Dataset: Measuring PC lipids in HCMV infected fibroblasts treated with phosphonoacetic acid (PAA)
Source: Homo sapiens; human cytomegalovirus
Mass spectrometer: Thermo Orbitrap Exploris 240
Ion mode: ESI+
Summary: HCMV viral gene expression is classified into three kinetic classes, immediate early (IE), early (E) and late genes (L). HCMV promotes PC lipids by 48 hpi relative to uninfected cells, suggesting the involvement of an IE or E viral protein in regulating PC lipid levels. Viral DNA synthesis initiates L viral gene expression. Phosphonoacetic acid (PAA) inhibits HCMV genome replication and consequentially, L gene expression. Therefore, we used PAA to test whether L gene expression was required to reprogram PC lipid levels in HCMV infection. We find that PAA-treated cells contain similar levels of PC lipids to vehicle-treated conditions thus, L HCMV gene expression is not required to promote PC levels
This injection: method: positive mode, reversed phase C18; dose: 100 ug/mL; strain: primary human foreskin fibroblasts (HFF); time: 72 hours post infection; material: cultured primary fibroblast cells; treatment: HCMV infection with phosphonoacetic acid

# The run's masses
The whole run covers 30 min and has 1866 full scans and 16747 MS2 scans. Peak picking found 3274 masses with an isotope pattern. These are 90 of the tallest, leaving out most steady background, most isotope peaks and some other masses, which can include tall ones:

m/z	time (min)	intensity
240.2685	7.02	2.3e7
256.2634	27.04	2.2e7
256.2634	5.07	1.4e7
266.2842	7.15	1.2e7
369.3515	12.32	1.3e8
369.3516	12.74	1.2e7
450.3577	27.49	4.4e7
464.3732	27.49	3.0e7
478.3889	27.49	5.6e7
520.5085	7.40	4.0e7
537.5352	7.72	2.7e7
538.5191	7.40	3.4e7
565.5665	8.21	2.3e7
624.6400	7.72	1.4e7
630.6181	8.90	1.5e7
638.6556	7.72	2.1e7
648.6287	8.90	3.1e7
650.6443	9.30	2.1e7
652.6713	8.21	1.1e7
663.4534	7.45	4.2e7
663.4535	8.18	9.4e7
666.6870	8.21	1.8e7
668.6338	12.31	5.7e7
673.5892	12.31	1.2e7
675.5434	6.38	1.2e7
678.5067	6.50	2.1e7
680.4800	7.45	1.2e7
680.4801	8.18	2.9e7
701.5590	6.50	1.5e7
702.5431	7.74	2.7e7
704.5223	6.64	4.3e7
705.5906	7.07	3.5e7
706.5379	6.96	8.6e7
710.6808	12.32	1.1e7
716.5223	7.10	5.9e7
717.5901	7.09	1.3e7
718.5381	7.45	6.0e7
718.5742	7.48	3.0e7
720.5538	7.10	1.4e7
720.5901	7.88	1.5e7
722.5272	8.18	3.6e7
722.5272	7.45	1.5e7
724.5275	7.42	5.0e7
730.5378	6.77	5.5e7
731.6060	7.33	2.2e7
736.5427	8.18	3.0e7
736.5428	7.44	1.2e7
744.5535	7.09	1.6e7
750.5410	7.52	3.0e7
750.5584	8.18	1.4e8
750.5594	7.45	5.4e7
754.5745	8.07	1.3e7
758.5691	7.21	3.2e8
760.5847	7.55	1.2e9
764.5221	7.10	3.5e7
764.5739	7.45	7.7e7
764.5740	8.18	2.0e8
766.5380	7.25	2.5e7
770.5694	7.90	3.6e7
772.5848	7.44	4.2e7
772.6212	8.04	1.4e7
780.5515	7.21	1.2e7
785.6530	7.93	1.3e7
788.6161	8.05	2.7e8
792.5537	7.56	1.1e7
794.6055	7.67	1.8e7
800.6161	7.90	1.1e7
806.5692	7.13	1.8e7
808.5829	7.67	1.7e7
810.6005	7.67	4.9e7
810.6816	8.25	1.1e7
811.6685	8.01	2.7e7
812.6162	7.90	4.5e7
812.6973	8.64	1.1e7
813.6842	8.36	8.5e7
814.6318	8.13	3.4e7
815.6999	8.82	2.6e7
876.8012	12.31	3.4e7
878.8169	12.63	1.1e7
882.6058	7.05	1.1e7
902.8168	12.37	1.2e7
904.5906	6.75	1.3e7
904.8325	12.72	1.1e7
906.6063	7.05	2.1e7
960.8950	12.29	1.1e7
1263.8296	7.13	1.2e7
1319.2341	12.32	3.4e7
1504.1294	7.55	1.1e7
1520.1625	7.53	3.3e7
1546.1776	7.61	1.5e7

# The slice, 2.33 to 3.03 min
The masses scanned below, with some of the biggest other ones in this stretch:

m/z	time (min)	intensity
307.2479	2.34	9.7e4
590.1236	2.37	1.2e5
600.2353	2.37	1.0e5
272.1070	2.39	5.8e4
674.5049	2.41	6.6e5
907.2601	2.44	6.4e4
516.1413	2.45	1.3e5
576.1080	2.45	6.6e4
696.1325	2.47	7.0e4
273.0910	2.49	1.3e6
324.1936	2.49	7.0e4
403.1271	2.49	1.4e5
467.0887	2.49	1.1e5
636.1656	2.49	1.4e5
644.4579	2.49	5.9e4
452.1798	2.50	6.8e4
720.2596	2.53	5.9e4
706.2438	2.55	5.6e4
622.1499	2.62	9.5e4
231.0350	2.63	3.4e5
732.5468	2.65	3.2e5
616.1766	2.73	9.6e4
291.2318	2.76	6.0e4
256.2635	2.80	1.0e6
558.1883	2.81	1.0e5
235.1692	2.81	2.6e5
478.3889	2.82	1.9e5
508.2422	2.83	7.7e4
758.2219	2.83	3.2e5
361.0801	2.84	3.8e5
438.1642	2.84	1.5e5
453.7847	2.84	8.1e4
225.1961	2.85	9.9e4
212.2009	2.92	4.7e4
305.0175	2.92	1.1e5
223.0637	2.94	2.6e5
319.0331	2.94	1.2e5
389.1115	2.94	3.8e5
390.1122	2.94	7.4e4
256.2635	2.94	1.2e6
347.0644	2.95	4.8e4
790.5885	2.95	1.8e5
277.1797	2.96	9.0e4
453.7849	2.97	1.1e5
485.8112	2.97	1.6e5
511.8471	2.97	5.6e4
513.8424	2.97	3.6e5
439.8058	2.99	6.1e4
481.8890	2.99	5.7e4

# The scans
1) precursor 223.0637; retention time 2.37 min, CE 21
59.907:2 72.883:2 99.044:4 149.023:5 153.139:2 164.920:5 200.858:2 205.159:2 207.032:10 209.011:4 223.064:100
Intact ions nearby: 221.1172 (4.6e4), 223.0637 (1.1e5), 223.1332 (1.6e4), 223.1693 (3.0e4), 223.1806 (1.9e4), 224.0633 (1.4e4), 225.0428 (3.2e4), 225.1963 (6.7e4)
No formula scored well. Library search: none.

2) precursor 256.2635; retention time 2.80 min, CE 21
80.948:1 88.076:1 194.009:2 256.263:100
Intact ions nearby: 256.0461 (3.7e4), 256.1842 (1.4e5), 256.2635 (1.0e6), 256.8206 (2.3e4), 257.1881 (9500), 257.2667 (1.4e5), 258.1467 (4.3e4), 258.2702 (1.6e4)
Composition C16H34NO+; not identified further. A better scan would help confirm this.

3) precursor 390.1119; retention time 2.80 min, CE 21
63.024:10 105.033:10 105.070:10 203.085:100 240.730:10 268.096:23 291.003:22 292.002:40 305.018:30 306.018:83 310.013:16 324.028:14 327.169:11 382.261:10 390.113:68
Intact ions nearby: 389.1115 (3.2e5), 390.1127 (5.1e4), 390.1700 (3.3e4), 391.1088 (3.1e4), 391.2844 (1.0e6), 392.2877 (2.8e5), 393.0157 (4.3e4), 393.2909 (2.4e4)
Formula candidates: C18H20N3O5S+ 0.72. Top candidate: [M+H]+ of C18H19N3O5S. Under C18H20N3O5S+: assigned ions: 306.018 C12H8N3O5S+, 292.002 C11H6N3O5S+, 105.070 C8H9+, 105.033 C7H5O+, 63.024 C5H3+. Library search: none.

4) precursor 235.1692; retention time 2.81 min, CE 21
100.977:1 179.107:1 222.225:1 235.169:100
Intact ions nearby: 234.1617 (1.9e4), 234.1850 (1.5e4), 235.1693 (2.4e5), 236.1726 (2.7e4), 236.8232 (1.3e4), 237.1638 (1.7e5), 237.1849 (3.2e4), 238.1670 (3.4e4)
Tentative composition C15H23O2+.

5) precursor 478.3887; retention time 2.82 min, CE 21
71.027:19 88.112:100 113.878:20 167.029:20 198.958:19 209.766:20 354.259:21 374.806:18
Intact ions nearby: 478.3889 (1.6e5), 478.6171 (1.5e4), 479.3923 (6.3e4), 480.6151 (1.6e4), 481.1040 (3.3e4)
Tentative composition C29H52NO4+. A better scan would help confirm this. Some main peaks are unassigned, so the spectrum may be mixed.

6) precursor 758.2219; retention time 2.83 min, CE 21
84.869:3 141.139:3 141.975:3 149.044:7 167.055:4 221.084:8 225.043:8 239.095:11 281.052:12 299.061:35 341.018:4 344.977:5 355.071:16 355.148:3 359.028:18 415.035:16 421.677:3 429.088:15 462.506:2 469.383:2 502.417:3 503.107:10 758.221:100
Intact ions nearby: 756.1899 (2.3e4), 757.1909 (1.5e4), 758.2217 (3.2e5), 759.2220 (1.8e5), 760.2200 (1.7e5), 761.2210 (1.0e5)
No formula scored well. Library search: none.

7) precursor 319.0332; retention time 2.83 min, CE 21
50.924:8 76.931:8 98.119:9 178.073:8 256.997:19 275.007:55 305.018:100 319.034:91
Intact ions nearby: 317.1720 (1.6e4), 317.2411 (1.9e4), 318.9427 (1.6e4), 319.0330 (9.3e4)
Formula candidates: C8H15O11S+ 0.53. Under C8H15O11S+: assigned product ions: 305.018 C7H13O11S+, 275.007 C6H11O10S+, 256.997 C6H9O9S+. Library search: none.

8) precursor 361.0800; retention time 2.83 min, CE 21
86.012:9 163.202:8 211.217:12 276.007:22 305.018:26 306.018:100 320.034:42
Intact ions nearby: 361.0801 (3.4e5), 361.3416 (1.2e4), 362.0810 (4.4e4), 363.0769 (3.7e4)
Reads as metal adduct ion. A better scan would help confirm this.

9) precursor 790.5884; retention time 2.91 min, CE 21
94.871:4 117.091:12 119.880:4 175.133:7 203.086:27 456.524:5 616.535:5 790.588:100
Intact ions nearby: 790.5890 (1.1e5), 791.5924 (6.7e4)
Likely CC(O)COC(C)COC(C)COC(C)COC(C)COC(C)COC(C)COC(C)COC(C)COC(C)COC(C)COC(C)COC(C)CO (C39H80O14, [M+NH4]+). A better scan would help confirm this.
Peak formulas, by exact mass: 790.588 C39H84NO14+ (precursor); 203.086 C16H11+; 175.133 C9H19O3+; 117.091 C6H13O2+
Candidates for C39H80O14 [M+NH4]+, with the chance of each: CC(O)COC(C)COC(C)COC(C)COC(C)COC(C)COC(C)COC(C)COC(C)COC(C)COC(C)COC(C)COC(C)CO 70%; none of these 30%

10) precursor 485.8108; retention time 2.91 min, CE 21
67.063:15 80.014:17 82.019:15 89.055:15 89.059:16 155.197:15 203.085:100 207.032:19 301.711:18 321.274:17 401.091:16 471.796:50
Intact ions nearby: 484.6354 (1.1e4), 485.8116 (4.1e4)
Reads as inorganic or metal-containing ion. A better scan would help confirm this.

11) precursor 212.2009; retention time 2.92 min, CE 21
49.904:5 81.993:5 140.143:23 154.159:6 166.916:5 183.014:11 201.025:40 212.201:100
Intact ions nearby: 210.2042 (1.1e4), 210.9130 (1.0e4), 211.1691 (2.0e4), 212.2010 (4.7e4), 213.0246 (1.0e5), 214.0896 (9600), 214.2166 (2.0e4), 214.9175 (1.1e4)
Tentative composition C13H26NO+.

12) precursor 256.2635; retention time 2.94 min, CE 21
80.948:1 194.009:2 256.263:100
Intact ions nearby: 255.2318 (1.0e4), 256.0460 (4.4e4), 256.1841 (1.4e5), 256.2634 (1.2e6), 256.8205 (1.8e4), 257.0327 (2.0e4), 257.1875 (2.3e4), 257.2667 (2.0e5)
Composition C16H34NO+; not identified further. A better scan would help confirm this.

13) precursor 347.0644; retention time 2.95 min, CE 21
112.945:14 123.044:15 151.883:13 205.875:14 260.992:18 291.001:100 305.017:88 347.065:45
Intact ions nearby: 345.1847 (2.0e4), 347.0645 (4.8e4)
Precursor loses C3H6 to 305.017, C4H8 to 291.001. No formula scored well. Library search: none.

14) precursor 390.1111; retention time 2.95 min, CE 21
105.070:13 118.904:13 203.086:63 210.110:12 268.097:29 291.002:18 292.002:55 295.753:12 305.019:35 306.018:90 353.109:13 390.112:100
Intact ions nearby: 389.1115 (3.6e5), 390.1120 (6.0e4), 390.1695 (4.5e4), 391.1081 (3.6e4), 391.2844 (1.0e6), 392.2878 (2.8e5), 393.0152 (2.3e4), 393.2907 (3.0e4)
Formula candidates: C18H20N3O5S+ 0.09. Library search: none.

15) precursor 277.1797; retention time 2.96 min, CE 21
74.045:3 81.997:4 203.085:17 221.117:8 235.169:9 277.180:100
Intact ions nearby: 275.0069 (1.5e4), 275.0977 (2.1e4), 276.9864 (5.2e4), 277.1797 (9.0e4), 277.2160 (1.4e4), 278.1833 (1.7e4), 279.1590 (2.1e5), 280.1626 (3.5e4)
Tentative composition C17H25O3+.

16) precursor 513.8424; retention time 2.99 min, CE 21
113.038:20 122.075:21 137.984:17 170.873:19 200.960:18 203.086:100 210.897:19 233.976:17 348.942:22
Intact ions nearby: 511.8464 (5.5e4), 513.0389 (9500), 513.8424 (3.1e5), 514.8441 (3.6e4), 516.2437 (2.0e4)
Reads as inorganic or metal-containing ion. A better scan would help confirm this.

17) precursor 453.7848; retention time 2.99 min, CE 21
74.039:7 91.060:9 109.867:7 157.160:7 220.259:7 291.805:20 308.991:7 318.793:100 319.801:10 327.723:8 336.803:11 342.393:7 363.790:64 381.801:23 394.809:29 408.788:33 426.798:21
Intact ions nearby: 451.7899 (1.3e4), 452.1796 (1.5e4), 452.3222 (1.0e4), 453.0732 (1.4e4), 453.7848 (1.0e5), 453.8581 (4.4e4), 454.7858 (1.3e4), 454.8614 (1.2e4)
Reads as inorganic or metal-containing ion.

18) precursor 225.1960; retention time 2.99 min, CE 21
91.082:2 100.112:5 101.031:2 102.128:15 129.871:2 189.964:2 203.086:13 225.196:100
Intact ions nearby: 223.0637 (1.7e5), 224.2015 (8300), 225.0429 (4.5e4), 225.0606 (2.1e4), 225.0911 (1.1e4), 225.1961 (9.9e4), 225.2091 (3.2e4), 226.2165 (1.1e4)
Tentative composition C13H25N2O+. The spectrum may be mixed.

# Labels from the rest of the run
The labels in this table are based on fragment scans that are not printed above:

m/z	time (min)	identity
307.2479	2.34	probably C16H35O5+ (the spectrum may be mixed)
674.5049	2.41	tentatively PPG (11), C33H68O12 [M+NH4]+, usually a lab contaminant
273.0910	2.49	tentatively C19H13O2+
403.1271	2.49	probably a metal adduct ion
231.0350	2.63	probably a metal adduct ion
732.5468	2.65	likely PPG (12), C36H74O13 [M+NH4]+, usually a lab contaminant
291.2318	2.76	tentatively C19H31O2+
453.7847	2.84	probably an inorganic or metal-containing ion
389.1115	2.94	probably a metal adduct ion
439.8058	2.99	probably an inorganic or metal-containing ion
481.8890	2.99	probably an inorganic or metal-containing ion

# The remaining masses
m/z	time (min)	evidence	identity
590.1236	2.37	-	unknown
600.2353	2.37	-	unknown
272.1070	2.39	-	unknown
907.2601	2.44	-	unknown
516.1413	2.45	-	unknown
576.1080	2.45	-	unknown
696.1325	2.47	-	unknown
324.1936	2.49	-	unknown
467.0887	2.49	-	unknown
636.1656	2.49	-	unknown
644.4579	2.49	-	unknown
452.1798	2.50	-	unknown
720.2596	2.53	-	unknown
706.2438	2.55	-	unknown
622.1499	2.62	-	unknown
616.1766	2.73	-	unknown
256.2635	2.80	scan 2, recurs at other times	probably C16H34NO+ (perhaps background, or a peak's tail)
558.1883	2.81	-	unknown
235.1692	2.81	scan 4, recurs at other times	tentatively C15H23O2+ (perhaps background, or a peak's tail)
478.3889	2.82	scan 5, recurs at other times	tentatively C29H52NO4+ (the spectrum may be mixed) (perhaps background, or a peak's tail)
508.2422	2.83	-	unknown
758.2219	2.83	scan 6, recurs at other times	unknown (perhaps background, or a peak's tail)
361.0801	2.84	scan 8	probably a metal adduct ion
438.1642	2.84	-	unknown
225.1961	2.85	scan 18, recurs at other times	tentatively C13H25N2O+ (the spectrum may be mixed) (perhaps background, or a peak's tail)
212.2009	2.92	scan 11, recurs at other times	tentatively C13H26NO+ (perhaps background, or a peak's tail)
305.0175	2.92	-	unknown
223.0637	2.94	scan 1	unknown
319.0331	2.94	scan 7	unknown
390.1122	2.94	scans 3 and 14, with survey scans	probably an isotope peak of 389.1115
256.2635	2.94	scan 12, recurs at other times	probably C16H34NO+ (perhaps background, or a peak's tail)
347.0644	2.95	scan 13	unknown
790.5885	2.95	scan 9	likely CC(O)COC(C)COC(C)COC(C)COC(C)COC(C)COC(C)COC(C)COC(C)COC(C)COC(C)COC(C)COC(C)CO, C39H80O14 [M+NH4]+, usually a lab contaminant
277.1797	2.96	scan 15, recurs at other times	tentatively C17H25O3+ (perhaps background, or a peak's tail)
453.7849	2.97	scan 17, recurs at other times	probably an inorganic or metal-containing ion (perhaps background, or a peak's tail)
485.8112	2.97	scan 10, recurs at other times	probably an inorganic or metal-containing ion (perhaps background, or a peak's tail)
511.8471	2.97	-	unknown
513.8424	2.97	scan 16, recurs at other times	probably an inorganic or metal-containing ion (perhaps background, or a peak's tail)